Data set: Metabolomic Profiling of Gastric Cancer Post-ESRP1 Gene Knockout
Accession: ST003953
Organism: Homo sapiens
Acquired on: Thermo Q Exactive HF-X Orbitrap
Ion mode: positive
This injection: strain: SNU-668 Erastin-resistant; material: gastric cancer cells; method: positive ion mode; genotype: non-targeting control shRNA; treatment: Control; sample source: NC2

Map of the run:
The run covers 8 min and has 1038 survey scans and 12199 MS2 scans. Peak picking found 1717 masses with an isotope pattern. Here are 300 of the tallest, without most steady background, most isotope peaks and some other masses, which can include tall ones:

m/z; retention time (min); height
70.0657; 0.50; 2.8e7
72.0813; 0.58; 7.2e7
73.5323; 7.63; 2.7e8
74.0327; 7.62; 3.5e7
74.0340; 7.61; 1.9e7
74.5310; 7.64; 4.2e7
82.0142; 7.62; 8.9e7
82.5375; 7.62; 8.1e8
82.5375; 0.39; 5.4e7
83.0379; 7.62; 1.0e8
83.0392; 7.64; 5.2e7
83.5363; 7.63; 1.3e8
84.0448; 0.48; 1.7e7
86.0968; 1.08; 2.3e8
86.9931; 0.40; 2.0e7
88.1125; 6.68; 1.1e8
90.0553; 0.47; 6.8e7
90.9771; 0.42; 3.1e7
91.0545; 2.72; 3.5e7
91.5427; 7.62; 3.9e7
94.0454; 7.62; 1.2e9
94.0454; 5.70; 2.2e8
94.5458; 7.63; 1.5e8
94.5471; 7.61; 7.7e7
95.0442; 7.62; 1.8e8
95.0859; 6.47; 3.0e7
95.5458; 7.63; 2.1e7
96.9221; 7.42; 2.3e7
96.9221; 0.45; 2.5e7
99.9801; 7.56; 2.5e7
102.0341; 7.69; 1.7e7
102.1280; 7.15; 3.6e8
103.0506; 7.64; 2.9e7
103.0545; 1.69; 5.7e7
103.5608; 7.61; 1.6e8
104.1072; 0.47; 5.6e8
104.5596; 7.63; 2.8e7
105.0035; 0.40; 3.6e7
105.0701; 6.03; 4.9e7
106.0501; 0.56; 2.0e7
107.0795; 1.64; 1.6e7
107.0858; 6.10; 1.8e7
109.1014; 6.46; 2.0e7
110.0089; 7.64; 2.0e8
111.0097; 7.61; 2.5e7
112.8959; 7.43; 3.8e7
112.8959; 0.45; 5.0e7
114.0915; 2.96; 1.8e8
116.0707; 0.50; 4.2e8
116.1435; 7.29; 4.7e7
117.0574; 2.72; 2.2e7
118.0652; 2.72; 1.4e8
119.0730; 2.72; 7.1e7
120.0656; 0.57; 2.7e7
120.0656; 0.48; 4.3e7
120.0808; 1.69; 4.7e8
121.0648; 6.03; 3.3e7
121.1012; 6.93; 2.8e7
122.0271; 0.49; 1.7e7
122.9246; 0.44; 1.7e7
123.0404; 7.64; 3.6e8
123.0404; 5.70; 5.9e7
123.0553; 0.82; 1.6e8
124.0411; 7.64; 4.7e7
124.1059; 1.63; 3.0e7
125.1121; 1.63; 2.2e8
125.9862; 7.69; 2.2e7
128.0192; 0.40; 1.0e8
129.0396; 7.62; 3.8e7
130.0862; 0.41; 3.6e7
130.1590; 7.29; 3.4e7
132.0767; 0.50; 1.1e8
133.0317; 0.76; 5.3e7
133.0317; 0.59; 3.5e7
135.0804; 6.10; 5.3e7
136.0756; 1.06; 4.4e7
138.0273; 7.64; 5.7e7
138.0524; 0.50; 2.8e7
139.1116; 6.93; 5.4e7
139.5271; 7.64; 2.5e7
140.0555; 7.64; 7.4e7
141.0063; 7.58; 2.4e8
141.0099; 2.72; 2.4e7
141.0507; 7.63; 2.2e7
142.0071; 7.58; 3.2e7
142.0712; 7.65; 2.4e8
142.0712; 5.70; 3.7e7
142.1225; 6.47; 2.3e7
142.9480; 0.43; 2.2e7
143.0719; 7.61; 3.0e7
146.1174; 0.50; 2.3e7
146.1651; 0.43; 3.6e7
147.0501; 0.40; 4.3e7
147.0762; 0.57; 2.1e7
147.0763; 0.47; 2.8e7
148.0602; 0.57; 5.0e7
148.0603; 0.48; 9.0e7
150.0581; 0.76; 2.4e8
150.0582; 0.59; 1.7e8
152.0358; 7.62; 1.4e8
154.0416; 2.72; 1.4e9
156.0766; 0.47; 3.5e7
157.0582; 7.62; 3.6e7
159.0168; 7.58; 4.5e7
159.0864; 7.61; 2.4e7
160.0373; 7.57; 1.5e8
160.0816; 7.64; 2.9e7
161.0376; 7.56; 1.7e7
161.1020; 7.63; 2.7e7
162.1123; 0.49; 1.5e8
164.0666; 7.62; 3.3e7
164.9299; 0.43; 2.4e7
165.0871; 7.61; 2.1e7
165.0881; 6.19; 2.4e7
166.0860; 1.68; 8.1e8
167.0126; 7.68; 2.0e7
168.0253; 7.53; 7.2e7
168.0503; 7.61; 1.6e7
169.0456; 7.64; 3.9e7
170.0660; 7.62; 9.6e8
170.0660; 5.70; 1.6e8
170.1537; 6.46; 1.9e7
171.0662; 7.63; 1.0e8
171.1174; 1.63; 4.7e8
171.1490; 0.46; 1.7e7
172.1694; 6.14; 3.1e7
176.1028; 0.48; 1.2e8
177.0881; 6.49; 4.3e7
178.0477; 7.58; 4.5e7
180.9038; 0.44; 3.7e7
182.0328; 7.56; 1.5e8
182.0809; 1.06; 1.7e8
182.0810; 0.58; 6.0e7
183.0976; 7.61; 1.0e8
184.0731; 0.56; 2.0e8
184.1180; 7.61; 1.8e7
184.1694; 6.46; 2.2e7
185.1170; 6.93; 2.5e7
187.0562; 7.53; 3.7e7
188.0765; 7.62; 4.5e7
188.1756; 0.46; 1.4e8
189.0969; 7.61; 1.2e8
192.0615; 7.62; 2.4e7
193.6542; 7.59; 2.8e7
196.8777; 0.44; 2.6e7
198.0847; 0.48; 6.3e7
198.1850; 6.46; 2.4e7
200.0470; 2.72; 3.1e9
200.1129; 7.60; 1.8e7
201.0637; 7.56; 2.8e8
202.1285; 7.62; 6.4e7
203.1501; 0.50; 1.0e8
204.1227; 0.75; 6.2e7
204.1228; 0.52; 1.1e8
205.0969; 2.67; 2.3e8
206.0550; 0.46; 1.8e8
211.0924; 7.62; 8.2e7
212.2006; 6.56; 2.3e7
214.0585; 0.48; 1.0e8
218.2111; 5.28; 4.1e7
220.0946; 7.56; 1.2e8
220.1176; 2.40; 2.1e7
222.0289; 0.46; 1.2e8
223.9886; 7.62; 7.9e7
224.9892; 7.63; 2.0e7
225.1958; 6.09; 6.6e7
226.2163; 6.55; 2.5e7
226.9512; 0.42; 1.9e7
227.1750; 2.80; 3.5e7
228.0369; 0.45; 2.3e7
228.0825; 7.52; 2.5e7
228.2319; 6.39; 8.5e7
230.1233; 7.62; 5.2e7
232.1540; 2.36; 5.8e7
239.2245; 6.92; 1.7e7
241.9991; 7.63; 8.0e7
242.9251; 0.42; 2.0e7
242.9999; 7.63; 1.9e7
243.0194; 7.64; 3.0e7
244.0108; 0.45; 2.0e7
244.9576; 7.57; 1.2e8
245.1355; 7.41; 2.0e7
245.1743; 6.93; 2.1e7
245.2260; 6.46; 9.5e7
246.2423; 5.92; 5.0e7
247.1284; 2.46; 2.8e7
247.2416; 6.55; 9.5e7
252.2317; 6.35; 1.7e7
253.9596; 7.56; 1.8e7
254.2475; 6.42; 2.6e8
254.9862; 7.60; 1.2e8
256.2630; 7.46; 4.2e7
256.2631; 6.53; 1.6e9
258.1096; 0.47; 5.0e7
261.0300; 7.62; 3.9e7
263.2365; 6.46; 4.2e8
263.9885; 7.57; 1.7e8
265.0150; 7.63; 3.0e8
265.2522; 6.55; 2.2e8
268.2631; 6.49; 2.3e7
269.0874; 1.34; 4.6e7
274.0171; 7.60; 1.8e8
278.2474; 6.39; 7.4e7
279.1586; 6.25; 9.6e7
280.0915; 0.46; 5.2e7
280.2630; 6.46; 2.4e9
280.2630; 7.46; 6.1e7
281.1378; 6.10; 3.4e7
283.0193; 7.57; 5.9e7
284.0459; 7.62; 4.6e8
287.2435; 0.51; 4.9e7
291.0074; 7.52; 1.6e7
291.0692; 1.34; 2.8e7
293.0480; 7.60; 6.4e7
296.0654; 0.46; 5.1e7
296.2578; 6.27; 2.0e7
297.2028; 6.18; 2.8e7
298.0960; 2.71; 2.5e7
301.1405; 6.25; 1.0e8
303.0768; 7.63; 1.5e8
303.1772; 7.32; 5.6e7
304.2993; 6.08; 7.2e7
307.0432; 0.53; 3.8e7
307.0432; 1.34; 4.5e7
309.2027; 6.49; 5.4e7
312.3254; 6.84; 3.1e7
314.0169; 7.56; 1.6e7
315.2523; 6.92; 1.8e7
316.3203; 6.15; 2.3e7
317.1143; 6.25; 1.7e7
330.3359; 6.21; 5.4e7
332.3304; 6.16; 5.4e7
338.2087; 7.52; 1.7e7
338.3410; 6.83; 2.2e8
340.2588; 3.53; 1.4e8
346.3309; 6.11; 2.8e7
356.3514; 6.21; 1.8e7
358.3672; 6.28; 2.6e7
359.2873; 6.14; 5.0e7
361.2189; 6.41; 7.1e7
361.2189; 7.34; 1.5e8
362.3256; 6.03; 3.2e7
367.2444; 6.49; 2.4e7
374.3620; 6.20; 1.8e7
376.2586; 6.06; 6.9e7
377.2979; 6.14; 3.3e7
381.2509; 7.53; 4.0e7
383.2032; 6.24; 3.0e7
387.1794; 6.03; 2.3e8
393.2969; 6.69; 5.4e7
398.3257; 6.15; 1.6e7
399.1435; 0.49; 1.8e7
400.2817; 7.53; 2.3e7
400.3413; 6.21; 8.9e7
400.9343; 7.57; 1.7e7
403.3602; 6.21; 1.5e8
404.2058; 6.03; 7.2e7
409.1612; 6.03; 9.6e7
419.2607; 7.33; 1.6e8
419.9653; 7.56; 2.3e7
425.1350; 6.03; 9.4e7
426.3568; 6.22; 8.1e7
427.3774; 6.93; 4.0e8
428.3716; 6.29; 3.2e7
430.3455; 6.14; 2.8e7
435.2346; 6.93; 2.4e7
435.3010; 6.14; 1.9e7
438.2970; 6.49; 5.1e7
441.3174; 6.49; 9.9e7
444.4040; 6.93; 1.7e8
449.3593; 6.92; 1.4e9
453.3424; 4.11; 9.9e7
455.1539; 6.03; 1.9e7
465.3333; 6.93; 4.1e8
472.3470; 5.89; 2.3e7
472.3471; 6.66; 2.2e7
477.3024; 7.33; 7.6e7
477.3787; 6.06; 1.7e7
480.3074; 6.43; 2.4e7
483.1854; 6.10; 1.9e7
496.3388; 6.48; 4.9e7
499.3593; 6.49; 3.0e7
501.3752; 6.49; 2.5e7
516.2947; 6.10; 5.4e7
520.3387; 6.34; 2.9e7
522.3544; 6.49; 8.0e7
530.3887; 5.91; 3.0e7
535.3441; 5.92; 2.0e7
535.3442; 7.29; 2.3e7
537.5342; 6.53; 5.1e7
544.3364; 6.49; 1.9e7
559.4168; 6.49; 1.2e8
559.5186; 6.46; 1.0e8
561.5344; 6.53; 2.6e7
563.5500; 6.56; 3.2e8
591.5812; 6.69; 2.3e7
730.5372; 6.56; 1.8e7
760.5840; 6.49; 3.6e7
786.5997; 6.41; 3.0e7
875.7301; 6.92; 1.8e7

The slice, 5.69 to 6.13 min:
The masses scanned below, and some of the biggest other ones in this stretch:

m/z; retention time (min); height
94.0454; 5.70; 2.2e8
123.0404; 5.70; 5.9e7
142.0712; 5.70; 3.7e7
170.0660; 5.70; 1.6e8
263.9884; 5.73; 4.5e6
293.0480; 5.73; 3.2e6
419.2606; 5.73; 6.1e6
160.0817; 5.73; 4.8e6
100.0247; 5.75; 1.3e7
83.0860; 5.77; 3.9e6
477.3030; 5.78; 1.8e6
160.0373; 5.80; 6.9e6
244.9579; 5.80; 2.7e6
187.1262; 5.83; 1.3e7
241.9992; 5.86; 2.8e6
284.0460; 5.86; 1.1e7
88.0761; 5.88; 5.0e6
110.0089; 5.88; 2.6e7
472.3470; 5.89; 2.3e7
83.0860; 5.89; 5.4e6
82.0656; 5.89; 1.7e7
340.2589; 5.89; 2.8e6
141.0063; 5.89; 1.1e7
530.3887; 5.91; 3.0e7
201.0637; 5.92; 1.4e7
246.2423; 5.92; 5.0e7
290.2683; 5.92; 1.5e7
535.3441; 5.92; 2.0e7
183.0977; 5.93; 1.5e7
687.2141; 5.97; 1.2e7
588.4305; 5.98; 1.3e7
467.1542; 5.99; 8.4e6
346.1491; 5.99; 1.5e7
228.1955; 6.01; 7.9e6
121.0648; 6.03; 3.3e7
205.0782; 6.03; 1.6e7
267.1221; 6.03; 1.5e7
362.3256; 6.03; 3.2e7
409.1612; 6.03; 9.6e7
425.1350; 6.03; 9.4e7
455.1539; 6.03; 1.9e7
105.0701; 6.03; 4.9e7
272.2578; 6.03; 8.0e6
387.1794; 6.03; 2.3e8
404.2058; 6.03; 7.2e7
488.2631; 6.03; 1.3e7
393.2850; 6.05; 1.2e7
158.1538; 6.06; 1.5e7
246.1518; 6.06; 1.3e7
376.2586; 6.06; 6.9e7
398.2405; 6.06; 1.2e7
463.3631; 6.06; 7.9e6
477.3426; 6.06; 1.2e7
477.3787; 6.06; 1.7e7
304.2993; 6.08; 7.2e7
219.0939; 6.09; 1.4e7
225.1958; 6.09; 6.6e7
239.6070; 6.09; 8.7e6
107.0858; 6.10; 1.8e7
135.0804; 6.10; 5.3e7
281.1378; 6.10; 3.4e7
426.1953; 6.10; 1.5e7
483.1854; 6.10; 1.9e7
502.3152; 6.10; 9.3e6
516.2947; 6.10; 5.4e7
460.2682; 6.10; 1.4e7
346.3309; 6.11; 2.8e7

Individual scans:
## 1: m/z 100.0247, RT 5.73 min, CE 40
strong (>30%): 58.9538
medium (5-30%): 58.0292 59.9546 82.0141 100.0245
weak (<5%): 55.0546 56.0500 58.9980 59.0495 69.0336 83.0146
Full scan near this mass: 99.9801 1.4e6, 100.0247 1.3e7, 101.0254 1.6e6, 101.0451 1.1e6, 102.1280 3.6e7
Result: Mass differences fit H2O to 82.0141. No formula scored well. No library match.

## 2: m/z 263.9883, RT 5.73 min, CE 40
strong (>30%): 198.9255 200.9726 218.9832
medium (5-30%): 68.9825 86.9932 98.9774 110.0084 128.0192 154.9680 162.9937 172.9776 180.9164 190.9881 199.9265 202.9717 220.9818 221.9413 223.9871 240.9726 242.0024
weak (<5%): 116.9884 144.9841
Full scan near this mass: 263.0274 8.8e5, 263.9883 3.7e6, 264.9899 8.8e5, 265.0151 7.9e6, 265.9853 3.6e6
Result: Reads as inorganic or metal-containing ion.

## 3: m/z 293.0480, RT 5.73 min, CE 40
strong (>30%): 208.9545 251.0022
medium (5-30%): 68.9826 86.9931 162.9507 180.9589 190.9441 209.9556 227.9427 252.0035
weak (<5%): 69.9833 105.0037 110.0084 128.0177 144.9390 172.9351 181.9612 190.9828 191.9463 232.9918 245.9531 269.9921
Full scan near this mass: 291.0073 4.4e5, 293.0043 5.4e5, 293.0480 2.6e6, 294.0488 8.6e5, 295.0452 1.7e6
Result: Reads as inorganic or metal-containing ion.

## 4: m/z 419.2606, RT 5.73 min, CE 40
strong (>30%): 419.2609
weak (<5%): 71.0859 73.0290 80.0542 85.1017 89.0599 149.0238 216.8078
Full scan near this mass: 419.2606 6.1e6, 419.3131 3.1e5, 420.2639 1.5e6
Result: Best ion formula, uncertain: C19H40NaO8+. Another ion of the same compound would help confirm this.
Peaks:
71.0859 C5H11+
73.0290 C3H5O2+
85.1017 C6H13+
89.0599 C4H9O2+
419.2609 precursor

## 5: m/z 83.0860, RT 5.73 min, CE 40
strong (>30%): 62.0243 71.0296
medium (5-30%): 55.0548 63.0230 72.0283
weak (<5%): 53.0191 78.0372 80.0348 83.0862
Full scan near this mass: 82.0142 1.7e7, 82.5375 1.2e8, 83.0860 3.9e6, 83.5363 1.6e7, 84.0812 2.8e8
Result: Fragments with one fitting formula: 55.0548 C4H7+. No formula scored well. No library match. The spectrum may be mixed.

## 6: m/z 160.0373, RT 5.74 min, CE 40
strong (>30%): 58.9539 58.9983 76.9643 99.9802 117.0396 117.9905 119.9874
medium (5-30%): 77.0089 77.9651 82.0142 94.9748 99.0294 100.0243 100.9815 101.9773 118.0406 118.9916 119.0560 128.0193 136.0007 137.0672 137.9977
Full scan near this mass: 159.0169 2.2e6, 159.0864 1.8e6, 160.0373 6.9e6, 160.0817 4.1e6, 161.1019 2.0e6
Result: Likely magnesium adduct ion: MgC5H11NOCl+.

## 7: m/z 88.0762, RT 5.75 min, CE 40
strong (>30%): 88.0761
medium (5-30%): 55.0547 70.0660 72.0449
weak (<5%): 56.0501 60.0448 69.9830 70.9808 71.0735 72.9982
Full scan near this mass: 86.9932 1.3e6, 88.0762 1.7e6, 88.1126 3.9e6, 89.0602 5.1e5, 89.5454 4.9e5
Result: Composition C4H10NO+; not identified further.
Ranked candidates for C4H9NO [M+H]+:
Isobutyramide, CC(C)C(N)=O 34%
Dimethylacetamide, CC(=O)N(C)C 17%
Butyramide, CCCC(N)=O 13%
2-amino-2-methylcyclopropan-1-ol, CC1(N)CC1O 4%
butanal oxime, CCCC=NO 4%
not listed 28%
Peaks:
56.0501 C3H6N+
60.0448 C2H6NO+
70.0660 C4H8N+
72.0449 C3H6NO+
88.0761 precursor

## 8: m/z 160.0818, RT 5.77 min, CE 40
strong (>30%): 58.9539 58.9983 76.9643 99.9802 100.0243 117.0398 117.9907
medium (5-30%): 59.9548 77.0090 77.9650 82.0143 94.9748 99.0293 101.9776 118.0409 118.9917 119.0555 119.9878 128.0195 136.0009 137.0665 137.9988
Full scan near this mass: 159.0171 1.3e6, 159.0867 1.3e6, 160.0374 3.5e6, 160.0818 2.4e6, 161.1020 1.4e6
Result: Likely magnesium adduct ion: MgC5H14NO3+. The spectrum may be mixed.

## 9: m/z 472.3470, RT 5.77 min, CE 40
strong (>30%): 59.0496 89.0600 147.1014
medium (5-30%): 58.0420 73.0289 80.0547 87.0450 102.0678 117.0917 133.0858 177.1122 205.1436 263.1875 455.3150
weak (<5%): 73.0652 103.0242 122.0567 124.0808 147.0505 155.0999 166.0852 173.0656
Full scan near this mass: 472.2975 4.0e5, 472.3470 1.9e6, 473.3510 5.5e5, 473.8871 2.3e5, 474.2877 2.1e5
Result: Likely formula C22H46O9 ([M+NH4]+, ion C22H50NO9+). Class: Organooxygen compounds.
Ranked candidates for C22H46O9 [M+NH4]+:
CC(CO)OCC(C)OCC(C)OCC(C)OCC(C)OCC(C)OCCOCCO (in silico) 12%
CC(O)COC(C)COC(C)COC(C)COC(C)COC(C)COCCOCCO (in silico) 4%
not listed 84%
Peaks:
59.0496 C3H7O+
73.0289 C3H5O2+
87.0450 C4H7O2+
89.0600 C4H9O2+
117.0917 C6H13O2+
133.0858 C6H13O3+
147.1014 C7H15O3+
177.1122 C8H17O4+
205.1436 C10H21O4+

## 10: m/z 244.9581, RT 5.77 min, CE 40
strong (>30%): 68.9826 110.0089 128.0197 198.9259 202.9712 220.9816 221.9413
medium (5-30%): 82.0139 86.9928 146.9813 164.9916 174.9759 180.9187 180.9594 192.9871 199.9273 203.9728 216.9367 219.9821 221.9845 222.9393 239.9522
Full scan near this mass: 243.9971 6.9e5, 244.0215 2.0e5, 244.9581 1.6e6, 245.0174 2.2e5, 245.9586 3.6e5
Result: Reads as inorganic or metal-containing ion.

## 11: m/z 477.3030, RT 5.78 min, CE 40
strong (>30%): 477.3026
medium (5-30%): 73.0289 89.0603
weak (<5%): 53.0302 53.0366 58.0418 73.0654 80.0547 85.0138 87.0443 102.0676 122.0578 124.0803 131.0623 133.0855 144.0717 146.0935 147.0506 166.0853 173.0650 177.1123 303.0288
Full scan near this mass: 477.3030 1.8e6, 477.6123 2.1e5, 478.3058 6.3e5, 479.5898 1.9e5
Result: Likely formula C22H46O9 ([M+Na]+, ion C22H46NaO9+). Another ion of the same compound would help confirm this.
Peaks:
73.0289 C3H5O2+
73.0654 C4H9O+
87.0443 C4H7O2+
89.0603 C4H9O2+
133.0855 C6H13O3+
177.1123 C8H17O4+
477.3026 precursor

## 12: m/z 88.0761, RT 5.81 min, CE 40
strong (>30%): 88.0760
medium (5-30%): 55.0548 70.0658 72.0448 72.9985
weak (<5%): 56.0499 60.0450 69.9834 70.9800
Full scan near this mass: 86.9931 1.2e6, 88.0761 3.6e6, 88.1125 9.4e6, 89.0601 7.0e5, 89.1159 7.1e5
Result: Composition C4H10NO+; not identified further.
Ranked candidates for C4H9NO [M+H]+:
Isobutyramide, CC(C)C(N)=O 34%
Dimethylacetamide, CC(=O)N(C)C 17%
Butyramide, CCCC(N)=O 13%
2-amino-2-methylcyclopropan-1-ol, CC1(N)CC1O 4%
butanal oxime, CCCC=NO 4%
not listed 28%
Peaks:
56.0499 C3H6N+
60.0450 C2H6NO+
70.0658 C4H8N+
72.0448 C3H6NO+
88.0760 precursor

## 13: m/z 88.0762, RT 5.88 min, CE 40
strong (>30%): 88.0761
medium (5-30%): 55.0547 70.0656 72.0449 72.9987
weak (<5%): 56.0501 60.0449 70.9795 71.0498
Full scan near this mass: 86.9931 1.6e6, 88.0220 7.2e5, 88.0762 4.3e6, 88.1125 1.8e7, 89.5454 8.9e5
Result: Composition C4H10NO+; not identified further.
Ranked candidates for C4H9NO [M+H]+:
Isobutyramide, CC(C)C(N)=O 34%
Dimethylacetamide, CC(=O)N(C)C 17%
Butyramide, CCCC(N)=O 13%
2-amino-2-methylcyclopropan-1-ol, CC1(N)CC1O 4%
butanal oxime, CCCC=NO 4%
not listed 28%
Peaks:
56.0501 C3H6N+
60.0449 C2H6NO+
70.0656 C4H8N+
71.0498 C4H7O+
72.0449 C3H6NO+
88.0761 precursor

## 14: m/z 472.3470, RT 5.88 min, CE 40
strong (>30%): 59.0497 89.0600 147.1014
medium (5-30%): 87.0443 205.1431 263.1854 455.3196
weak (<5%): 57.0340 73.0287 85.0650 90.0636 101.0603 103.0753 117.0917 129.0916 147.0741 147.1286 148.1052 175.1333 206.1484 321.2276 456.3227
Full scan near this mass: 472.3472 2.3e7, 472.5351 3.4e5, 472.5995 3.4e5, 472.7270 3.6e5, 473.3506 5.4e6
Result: Likely formula C22H46O9 ([M+NH4]+, ion C22H50NO9+).
Peaks:
59.0497 C3H7O+
87.0443 C4H7O2+
89.0600 C4H9O2+
147.1014 C7H15O3+
205.1431 C10H21O4+

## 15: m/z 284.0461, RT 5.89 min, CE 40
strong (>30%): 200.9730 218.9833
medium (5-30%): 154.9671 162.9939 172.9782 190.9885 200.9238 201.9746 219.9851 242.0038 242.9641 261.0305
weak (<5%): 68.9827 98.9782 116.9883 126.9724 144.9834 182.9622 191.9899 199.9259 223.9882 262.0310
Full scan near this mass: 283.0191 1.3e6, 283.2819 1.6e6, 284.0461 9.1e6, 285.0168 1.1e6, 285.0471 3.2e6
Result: Reads as inorganic or metal-containing ion.

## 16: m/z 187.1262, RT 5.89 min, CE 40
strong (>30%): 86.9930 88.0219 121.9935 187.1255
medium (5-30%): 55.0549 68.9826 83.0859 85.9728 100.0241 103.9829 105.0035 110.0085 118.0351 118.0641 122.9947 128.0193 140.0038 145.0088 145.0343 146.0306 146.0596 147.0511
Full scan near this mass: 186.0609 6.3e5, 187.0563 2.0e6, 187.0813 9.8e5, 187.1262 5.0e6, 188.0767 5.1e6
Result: Best ion formula, uncertain: C9H19N2S+. This spectrum alone may not be enough to confirm it. Much of the strong signal is not assigned to this ion.

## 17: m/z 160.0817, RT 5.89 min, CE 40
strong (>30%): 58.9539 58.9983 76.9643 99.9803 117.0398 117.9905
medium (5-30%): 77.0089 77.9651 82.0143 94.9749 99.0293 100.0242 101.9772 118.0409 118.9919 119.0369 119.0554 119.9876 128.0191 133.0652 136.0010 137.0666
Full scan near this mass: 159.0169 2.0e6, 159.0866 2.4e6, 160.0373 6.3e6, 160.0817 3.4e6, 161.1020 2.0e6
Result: Likely magnesium adduct ion: MgC5H14NO3+. The spectrum may be mixed.

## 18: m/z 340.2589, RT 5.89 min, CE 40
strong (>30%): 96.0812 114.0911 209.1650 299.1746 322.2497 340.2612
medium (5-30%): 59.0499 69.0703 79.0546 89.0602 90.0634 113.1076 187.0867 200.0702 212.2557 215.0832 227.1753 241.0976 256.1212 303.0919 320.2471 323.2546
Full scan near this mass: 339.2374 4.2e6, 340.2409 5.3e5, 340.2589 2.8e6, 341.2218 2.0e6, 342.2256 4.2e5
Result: Composition C18H34N3O3+; not identified further.
Peaks:
59.0499 C3H7O+
69.0703 C5H9+
79.0546 C6H7+
96.0812 C6H10N+
113.1076 C6H13N2+
114.0911 C6H12NO+
187.0867 C11H11N2O+
209.1650 C12H21N2O+
227.1753 C12H23N2O2+
322.2497 C18H32N3O2+
340.2612 precursor

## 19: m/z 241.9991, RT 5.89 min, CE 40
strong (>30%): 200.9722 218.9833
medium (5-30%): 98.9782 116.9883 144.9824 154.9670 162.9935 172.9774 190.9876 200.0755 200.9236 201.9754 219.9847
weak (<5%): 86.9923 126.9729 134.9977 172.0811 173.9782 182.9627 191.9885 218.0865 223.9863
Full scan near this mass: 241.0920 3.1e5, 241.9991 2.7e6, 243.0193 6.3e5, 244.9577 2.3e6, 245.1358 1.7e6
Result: Reads as inorganic or metal-containing ion.

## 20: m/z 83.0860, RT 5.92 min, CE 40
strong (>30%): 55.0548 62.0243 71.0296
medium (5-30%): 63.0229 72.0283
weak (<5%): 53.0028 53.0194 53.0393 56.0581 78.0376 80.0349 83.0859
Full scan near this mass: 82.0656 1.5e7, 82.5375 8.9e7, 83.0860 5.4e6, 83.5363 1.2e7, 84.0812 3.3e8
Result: Mass differences fit C2H4 to 55.0548. Fragments with one fitting formula: 55.0548 C4H7+. No formula scored well. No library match. The spectrum may be mixed.

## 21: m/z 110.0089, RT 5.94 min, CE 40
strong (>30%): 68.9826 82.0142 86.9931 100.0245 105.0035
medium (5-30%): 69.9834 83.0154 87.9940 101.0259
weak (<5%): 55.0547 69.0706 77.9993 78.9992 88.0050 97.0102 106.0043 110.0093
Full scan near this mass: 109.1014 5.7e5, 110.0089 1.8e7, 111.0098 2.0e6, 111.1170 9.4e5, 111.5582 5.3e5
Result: Likely magnesium adduct ion: MgC3H4NO2+.

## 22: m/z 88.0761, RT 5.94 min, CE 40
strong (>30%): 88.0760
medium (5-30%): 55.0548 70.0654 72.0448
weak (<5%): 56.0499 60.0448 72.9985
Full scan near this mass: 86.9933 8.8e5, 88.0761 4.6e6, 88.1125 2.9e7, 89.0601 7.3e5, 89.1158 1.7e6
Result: Likely formula C4H9NO ([M+H]+, ion C4H10NO+). The spectrum may be mixed.
Ranked candidates for C4H9NO [M+H]+:
Dimethylacetamide, CC(=O)N(C)C 34%
Butyramide, CCCC(N)=O 14%
Isobutyramide, CC(C)C(N)=O 11%
3-aminobut-3-en-1-ol, C=C(N)CCO 4%
3-iminobutan-1-ol, CC(=N)CCO 4%
not listed 33%
Peaks:
56.0499 C3H6N+
60.0448 C2H6NO+
70.0654 C4H8N+
72.0448 C3H6NO+
88.0760 precursor

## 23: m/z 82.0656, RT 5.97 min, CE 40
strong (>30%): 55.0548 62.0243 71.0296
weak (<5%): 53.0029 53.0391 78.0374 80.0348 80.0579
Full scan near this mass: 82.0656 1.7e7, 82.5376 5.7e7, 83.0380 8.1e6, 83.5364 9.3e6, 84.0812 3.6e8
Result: Mass differences fit HCN to 55.0548. Fragments with one fitting formula: 55.0548 C4H7+. No formula scored well. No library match. The spectrum may be mixed.

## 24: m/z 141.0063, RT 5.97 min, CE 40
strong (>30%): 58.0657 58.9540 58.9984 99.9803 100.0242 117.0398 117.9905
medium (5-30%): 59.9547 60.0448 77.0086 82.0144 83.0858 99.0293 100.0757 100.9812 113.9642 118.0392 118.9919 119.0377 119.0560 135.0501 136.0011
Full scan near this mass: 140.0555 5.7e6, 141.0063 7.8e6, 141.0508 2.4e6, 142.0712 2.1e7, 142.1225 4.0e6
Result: Likely magnesium adduct ion: MgC4H6N2Cl+.

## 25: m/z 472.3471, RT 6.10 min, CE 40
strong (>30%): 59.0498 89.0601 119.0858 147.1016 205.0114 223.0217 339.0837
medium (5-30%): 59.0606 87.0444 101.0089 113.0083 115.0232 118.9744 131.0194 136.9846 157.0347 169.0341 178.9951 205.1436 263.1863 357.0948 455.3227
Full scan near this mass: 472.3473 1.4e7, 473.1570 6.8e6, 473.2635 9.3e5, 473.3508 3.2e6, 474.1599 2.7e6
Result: Likely formula C22H46O9 ([M+NH4]+, ion C22H50NO9+). This scan alone may not settle the call.
Peaks:
59.0498 C3H7O+
87.0444 C4H7O2+
89.0601 C4H9O2+
119.0858 C9H11+
147.1016 C7H15O3+
169.0341 C4H9O7+
205.1436 C10H21O4+
455.3227 C22H47O9+

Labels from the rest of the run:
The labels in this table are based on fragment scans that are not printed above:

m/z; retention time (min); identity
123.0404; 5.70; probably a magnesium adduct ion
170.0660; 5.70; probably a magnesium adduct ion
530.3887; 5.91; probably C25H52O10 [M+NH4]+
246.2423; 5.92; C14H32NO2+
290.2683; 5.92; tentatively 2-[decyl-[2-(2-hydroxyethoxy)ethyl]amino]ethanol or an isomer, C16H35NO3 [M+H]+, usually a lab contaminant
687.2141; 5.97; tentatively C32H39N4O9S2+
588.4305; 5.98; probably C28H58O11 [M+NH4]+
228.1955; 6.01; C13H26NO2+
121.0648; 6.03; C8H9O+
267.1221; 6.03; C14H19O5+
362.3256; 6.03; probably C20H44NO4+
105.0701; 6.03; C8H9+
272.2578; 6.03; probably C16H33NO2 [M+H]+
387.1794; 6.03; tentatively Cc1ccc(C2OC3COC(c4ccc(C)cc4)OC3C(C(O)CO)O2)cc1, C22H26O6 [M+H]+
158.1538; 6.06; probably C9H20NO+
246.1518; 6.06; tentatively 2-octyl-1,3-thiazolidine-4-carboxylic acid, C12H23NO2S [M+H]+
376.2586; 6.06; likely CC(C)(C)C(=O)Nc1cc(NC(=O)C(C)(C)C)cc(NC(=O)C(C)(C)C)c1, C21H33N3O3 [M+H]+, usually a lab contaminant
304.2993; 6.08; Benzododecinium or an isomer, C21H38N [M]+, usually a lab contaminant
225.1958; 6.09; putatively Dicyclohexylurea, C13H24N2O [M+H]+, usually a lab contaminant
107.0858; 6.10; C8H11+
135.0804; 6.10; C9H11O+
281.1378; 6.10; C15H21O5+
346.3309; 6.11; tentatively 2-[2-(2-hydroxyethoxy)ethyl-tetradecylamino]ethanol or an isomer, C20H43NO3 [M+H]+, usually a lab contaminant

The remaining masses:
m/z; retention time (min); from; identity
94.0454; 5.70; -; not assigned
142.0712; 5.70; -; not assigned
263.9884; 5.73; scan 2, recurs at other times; probably an inorganic or metal-containing ion (perhaps background, or a peak's tail)
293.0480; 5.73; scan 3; probably an inorganic or metal-containing ion
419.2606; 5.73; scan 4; tentatively C19H40NaO8+
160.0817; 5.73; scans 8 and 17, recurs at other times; probably a magnesium adduct ion (perhaps background, or a peak's tail)
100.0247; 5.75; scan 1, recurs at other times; not assigned (perhaps background, or a peak's tail)
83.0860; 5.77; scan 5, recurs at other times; not assigned (perhaps background, or a peak's tail)
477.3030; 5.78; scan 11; probably C22H46O9 [M+Na]+
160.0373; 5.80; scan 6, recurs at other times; probably a magnesium adduct ion (perhaps background, or a peak's tail)
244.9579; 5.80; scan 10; probably an inorganic or metal-containing ion
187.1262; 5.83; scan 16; tentatively C9H19N2S+ (the spectrum may be mixed)
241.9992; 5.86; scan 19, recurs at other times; probably an inorganic or metal-containing ion (perhaps background, or a peak's tail)
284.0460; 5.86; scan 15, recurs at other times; probably an inorganic or metal-containing ion (perhaps background, or a peak's tail)
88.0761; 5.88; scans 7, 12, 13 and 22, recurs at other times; probably C4H9NO [M+H]+ (the spectrum may be mixed) (perhaps background, or a peak's tail)
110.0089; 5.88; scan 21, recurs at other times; probably a magnesium adduct ion (perhaps background, or a peak's tail)
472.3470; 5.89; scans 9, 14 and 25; probably C22H46O9 [M+NH4]+
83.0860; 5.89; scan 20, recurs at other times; not assigned (perhaps background, or a peak's tail)
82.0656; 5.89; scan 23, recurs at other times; not assigned (perhaps background, or a peak's tail)
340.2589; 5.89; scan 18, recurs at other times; C18H34N3O3+ (perhaps background, or a peak's tail)
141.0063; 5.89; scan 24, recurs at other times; probably a magnesium adduct ion (perhaps background, or a peak's tail)
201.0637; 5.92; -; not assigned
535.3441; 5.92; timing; probably [M+Na]+ of the molecule that gives 530.3887 (C25H52O10)
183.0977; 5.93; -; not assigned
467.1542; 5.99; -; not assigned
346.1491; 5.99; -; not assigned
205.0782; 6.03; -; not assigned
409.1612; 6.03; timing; probably [M+Na]+ of the molecule that gives 387.1794 (C22H26O6)
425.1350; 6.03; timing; probably [M+K]+ of the molecule that gives 387.1794 (C22H26O6)
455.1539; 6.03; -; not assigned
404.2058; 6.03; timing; probably [M+NH4]+ of the molecule that gives 387.1794 (C22H26O6)
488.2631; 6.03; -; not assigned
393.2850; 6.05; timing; probably [M+NH4]+ of the molecule that gives 376.2586 (C21H33N3O3), usually a lab contaminant
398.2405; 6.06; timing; probably [M+Na]+ of the molecule that gives 376.2586 (C21H33N3O3), usually a lab contaminant
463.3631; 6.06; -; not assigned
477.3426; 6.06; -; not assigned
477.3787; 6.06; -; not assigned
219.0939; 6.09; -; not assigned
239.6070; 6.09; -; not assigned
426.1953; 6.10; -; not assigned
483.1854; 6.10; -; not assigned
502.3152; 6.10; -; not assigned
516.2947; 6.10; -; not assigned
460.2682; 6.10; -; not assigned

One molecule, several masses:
- At 5.91 min, 2 masses probably come from one molecule, C25H52O10: 530.3887 [M+NH4]+ and 535.3441 [M+Na]+.
- At 6.03 min, 4 masses probably come from one molecule, tentatively Cc1ccc(C2OC3COC(c4ccc(C)cc4)OC3C(C(O)CO)O2)cc1 (C22H26O6): 387.1794 [M+H]+, 409.1612 [M+Na]+, 404.2058 [M+NH4]+ and 425.1350 [M+K]+.
- At 6.06 min, 3 masses probably come from one molecule, likely CC(C)(C)C(=O)Nc1cc(NC(=O)C(C)(C)C)cc(NC(=O)C(C)(C)C)c1 (C21H33N3O3), usually a lab contaminant: 376.2586 [M+H]+, 398.2405 [M+Na]+ and 393.2850 [M+NH4]+.